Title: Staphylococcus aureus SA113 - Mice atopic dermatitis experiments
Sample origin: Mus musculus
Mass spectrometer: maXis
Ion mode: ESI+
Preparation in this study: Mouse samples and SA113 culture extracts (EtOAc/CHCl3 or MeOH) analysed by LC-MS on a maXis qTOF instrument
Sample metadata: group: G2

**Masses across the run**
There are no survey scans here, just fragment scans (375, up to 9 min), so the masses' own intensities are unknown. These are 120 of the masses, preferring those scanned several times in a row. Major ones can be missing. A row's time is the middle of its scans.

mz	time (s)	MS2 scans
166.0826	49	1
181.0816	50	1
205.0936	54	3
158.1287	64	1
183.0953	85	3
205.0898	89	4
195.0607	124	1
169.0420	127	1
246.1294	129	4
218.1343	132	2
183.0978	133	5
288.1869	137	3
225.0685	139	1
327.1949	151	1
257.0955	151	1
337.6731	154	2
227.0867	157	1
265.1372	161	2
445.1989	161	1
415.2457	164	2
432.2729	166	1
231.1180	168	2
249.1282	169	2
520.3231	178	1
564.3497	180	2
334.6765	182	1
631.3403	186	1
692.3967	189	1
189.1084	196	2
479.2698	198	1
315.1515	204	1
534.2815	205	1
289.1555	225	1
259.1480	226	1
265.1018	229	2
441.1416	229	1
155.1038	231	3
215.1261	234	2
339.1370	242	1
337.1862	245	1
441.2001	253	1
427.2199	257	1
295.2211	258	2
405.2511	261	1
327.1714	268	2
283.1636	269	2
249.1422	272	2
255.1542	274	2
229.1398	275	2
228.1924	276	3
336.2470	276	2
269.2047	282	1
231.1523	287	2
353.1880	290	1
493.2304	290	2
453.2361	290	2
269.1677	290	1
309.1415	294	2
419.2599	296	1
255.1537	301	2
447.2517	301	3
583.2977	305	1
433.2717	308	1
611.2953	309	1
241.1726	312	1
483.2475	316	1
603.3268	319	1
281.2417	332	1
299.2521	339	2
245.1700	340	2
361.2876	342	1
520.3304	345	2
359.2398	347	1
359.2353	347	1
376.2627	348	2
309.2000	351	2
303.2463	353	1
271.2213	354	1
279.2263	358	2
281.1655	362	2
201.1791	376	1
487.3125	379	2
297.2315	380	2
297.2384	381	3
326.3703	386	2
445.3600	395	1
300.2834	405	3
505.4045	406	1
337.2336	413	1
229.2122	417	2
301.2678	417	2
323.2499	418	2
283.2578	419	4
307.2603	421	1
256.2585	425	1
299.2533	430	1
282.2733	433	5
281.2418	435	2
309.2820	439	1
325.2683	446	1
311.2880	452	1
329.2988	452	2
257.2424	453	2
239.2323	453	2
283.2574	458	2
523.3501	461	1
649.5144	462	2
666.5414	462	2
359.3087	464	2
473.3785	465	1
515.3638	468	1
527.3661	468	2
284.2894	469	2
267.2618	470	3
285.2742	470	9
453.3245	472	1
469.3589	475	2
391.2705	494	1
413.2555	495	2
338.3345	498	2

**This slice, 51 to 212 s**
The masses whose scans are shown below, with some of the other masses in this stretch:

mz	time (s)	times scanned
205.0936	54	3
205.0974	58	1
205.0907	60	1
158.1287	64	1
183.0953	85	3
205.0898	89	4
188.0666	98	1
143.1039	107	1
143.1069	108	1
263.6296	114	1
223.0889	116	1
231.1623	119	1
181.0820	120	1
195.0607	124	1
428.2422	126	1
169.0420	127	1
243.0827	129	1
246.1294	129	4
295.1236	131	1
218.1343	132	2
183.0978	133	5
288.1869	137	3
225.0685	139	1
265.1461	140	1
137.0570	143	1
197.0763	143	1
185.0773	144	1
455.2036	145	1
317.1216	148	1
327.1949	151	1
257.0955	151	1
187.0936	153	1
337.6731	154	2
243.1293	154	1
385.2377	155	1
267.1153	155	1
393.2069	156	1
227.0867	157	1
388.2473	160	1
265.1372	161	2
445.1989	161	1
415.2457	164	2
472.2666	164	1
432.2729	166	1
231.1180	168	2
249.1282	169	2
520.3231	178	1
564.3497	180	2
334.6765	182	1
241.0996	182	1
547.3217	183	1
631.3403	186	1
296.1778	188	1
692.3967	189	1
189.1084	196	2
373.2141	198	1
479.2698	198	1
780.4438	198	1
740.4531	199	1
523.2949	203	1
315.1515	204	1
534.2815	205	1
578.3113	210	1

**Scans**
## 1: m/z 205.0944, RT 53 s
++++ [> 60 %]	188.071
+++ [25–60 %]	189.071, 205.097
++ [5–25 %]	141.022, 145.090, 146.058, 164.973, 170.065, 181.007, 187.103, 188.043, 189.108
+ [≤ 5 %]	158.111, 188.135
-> Likely Tryptophan, NC(Cc1c[nH]c2ccccc12)C(=O)O (C11H12N2O2, [M+H]+). Confidence 0.74. Class: Indoles and derivatives.
Structure candidates for C11H12N2O2 [M+H]+, most likely first:
  Tryptophan, NC(Cc1c[nH]c2ccccc12)C(=O)O, p=0.74
  something else, p=0.26
Peak formulas, by exact mass:
  188.071 C11H10NO2+
  205.097 precursor

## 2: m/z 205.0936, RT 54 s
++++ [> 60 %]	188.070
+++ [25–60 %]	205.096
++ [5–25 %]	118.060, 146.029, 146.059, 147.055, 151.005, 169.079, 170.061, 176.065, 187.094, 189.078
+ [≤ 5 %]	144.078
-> [M+H]+ of C11H12N2O2; best candidate, uncertain: Tryptophan, NC(Cc1c[nH]c2ccccc12)C(=O)O. Confidence 0.60. Class: Indoles and derivatives.
Structure candidates for C11H12N2O2 [M+H]+, most likely first:
  Tryptophan, NC(Cc1c[nH]c2ccccc12)C(=O)O, p=0.60
  something else, p=0.40
Peak formulas, by exact mass:
  146.059 C9H8NO+
  147.055 C8H7N2O+
  170.061 C11H8NO+
  188.070 C11H10NO2+
  205.096 precursor

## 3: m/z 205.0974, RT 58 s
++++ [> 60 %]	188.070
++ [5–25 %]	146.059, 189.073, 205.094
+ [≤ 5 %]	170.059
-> [M+H]+ of C11H12N2O2; a weak lead is Tryptophan, NC(Cc1c[nH]c2ccccc12)C(=O)O or something close to it. Confidence 0.67. Class: Indoles and derivatives.
Structure candidates for C11H12N2O2 [M+H]+, most likely first:
  Tryptophan, NC(Cc1c[nH]c2ccccc12)C(=O)O, p=0.39
  something else, p=0.61
Peak formulas, by exact mass:
  146.059 C9H8NO+
  188.070 C11H10NO2+

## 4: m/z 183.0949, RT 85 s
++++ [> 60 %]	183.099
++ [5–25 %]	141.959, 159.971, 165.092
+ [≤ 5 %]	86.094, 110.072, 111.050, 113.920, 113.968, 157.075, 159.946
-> Reads as inorganic or metal-containing ion. Confidence 0.80.

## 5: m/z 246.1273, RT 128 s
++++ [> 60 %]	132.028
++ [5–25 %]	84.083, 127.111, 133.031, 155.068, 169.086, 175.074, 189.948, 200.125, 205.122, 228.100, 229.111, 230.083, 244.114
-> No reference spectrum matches. No confident formula. Mass differences fit CH2O2 to 200.125, C3H9NO2 to 155.068.

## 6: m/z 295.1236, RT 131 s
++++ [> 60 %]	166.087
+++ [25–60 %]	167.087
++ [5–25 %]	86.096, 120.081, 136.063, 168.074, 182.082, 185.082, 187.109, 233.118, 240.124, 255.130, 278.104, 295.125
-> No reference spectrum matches. No confident formula. By mass alone: 120.081 C8H10N+, 86.096 C5H12N+. Possible markers: 120.081 (phenylalanine immonium).

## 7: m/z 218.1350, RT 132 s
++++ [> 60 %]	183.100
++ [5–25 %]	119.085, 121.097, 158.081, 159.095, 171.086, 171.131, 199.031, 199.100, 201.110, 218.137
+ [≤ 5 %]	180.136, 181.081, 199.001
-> Ion C10H20NO4+, likely [M+NH4]+ of C10H16O4; structure open. A better scan would help confirm this. Confidence 0.86.
Structure candidates for C10H16O4 [M+NH4]+, most likely first:
  6,9-dioxo-decanoic acid, CC(=O)CCC(=O)CCCCC(=O)O, p=0.05
  2-[1-(carboxymethyl)cyclohexyl]acetic acid, O=C(O)CC1(CC(=O)O)CCCCC1, p=0.03
  CC12CCC3(C)C(C)(OOC3(C)O1)O2, p=0.03
  something else, p=0.89
Peak formulas, by exact mass:
  119.085 C9H11+
  158.081 C7H12NO3+
  183.100 C10H15O3+
  218.137 precursor

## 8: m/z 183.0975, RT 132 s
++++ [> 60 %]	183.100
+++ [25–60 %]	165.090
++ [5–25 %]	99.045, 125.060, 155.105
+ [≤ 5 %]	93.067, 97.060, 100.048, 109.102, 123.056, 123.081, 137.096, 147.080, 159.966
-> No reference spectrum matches. Ranked ion formulas (unconfirmed): C8H16NaO3+ 0.28. Mass differences fit H2O to 165.090, CO to 155.105. By mass alone: 109.102 C8H13+.

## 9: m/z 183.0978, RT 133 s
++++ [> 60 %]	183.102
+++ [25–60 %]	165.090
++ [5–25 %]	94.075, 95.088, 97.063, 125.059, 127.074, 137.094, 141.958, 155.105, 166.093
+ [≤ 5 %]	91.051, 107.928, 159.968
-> Best ion formula, uncertain: C10H15O3+. Confidence 0.81.
Peak formulas, by exact mass:
  125.059 C7H9O2+
  127.074 C7H11O2+
  165.090 C10H13O2+
  183.102 precursor

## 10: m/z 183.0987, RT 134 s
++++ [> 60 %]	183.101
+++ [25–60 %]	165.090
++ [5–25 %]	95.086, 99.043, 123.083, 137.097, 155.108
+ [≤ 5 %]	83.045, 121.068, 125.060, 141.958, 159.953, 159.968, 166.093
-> Best ion formula, uncertain: C10H15O3+.

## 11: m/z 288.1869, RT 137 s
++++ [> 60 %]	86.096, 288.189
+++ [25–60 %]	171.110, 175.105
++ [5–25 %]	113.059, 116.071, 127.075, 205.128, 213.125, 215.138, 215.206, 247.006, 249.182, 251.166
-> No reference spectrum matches. No confident formula. By mass alone: 86.096 C5H12N+. Possible markers: 86.096 (leucine or isoleucine immonium).

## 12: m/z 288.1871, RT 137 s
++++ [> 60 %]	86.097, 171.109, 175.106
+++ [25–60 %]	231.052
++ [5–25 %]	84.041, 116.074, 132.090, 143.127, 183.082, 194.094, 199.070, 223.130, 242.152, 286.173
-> Best ion formula, uncertain: C13H26N3O4+. A better scan would help confirm this.

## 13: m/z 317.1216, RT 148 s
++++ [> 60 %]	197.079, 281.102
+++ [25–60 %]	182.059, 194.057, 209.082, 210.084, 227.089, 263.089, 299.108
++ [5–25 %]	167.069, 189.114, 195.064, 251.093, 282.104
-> Best ion formula, uncertain: C14H21O8+. May be an in-source fragment.

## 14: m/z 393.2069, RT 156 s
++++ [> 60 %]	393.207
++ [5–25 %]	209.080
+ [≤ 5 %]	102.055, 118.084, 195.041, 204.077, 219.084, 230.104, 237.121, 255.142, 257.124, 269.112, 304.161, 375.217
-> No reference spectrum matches. No confident formula. By mass alone: 102.055 C4H8NO2+.

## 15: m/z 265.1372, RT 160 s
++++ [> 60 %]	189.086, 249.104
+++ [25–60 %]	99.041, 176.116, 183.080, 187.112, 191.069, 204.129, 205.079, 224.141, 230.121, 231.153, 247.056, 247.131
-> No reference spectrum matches. No confident formula. Mass differences fit H2O to 247.131, H2S to 231.153.

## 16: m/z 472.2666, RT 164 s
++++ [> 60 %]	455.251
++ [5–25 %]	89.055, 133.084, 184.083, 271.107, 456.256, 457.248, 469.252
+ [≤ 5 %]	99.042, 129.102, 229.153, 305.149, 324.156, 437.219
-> Best ion formula, uncertain: C27H38NO6+. The call may need more than this one scan. Some main peaks are unassigned, so the spectrum may be mixed.

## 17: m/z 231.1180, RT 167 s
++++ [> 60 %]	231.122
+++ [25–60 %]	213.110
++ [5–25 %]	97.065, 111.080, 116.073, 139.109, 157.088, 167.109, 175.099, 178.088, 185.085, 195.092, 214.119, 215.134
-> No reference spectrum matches. No confident formula. Mass differences fit H2O to 213.110.

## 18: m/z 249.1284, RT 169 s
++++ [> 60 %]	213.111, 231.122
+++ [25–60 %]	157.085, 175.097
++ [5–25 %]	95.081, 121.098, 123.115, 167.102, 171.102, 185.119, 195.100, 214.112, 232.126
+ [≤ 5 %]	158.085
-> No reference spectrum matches. No confident formula. Mass differences fit H2O to 231.122, 2 H2O to 213.111.

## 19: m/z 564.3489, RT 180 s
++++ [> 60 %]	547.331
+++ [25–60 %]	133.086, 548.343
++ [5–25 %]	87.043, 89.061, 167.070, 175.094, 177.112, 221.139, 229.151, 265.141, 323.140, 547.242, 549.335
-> Likely dodecaethylene glycol, OCCOCCOCCOCCOCCOCCOCCOCCOCCOCCOCCOCCO (C24H50O13, [M+NH4]+). Confidence 0.79.
Structure candidates for C24H50O13 [M+NH4]+, most likely first:
  dodecaethylene glycol, OCCOCCOCCOCCOCCOCCOCCOCCOCCOCCOCCOCCO, p=0.79
  something else, p=0.21
Peak formulas, by exact mass:
  87.043 C4H7O2+
  89.061 C4H9O2+ (piece *CCOCCO)
  133.086 C6H13O3+ (piece *CCOCCOCCO)
  167.070 C9H11O3+
  177.112 C8H17O4+ (piece *CCOCCOCCOCCO)
  221.139 C10H21O5+ (piece *CCOCCOCCOCCOCCO)
  547.331 C24H51O13+

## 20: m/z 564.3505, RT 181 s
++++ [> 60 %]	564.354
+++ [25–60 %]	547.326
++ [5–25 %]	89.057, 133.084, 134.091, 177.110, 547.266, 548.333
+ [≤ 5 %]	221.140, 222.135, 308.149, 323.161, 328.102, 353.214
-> Composition C24H54NO13+; not identified further.

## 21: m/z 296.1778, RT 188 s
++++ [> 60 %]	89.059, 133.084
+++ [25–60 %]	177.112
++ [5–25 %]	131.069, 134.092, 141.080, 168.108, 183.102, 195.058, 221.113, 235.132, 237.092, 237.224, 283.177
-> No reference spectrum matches. No confident formula. By mass alone: 89.059 C4H9O2+. Possible markers: 89.059 (polyethylene glycol unit).

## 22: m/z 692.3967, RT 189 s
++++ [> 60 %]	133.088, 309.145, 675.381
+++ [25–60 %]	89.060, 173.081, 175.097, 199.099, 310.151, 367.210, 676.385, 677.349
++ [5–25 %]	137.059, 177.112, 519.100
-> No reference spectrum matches. Ranked ion formulas (unconfirmed): C37H58NO11+ 0.11. Mass differences fit NH3 to 675.381. By mass alone: 89.060 C4H9O2+. Possible markers: 89.060 (polyethylene glycol unit).

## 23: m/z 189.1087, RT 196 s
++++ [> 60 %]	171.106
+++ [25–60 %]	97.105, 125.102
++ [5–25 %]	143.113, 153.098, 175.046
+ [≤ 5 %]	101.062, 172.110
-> Composition C9H17O4+; not identified further. A better scan would help confirm this.

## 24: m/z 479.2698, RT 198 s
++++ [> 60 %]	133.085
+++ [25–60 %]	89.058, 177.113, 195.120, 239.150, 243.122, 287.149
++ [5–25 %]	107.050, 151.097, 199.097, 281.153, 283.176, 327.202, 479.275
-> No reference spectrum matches. No confident formula. By mass alone: 89.058 C4H9O2+. Possible markers: 89.058 (polyethylene glycol unit).

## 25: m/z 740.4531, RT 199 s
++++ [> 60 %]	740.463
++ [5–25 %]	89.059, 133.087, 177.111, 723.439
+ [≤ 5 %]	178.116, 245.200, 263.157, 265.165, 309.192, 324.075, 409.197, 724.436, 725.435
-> Best ion formula, uncertain: C32H70NO17+. Confidence 0.56.
Peak formulas, by exact mass:
  89.059 C4H9O2+
  133.087 C6H13O3+
  177.111 C8H17O4+
  265.165 C12H25O6+
  309.192 C14H29O7+
  723.439 C32H67O17+
  724.436 C31H66NO17+
  740.463 precursor

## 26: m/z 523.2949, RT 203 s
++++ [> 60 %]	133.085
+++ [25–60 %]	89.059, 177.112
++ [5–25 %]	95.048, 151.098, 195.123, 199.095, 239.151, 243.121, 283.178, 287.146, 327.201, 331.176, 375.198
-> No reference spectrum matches. No confident formula. By mass alone: 89.059 C4H9O2+. Possible markers: 89.059 (polyethylene glycol unit).

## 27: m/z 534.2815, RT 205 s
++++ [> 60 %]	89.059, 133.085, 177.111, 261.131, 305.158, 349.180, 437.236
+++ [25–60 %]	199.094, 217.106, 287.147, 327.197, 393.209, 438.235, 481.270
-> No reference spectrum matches. No confident formula. By mass alone: 89.059 C4H9O2+. Possible markers: 89.059 (polyethylene glycol unit).

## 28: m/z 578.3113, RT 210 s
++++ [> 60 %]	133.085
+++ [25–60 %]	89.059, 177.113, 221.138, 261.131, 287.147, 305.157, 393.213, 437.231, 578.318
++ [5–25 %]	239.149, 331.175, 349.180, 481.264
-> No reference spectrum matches. Ranked ion formulas (unconfirmed): C27H48NO12+ 0.22. By mass alone: 89.059 C4H9O2+. Possible markers: 89.059 (polyethylene glycol unit).

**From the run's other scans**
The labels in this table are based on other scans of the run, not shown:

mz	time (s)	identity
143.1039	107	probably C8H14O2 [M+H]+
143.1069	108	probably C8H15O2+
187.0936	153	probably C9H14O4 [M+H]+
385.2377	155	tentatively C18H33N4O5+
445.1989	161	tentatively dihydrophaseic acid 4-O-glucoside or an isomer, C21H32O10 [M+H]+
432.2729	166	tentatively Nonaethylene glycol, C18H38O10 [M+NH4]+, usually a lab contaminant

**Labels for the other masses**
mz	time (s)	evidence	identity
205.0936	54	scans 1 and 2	likely Tryptophan, C11H12N2O2 [M+H]+
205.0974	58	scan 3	tentatively Tryptophan or an isomer, C11H12N2O2 [M+H]+
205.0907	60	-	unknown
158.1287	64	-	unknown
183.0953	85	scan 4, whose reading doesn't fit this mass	unknown
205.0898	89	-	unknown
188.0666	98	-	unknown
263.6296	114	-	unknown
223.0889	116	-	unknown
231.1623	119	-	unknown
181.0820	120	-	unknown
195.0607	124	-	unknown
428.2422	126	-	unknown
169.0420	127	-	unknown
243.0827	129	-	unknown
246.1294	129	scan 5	unknown
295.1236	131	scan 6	unknown
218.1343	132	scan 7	probably C10H16O4 [M+NH4]+
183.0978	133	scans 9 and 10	tentatively C10H15O3+
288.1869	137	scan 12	tentatively C13H26N3O4+
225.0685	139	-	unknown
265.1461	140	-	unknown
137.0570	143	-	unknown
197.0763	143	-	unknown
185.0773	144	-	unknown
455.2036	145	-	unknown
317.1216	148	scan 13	tentatively C14H21O8+
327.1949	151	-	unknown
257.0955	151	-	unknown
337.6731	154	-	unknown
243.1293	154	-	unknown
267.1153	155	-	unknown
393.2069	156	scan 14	unknown
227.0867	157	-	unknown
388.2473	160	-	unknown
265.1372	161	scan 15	unknown
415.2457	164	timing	probably [M+H]+ of the molecule that gives 432.2729 (tentatively Nonaethylene glycol), usually a lab contaminant
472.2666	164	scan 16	tentatively C27H38NO6+ (the spectrum may be mixed)
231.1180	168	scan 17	unknown
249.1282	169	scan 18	unknown
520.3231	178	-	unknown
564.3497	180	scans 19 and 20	likely dodecaethylene glycol, C24H50O13 [M+NH4]+, usually a lab contaminant
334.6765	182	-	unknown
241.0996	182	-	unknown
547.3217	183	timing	probably [M+H]+ of the molecule that gives 564.3497 (likely dodecaethylene glycol), usually a lab contaminant
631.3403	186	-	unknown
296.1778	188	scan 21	unknown
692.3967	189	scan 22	unknown
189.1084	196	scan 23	probably C9H17O4+
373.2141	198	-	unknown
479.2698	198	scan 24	unknown
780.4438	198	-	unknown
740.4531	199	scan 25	tentatively C32H70NO17+
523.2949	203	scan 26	unknown
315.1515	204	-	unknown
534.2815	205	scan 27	unknown
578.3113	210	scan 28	unknown

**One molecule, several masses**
- At 166 s, 2 masses probably come from one molecule, tentatively Nonaethylene glycol (C18H38O10), usually a lab contaminant: 432.2729 [M+NH4]+ and 415.2457 [M+H]+.
- At 180 s, 2 masses probably come from one molecule, likely dodecaethylene glycol (C24H50O13), usually a lab contaminant: 564.3497 [M+NH4]+ and 547.3217 [M+H]+.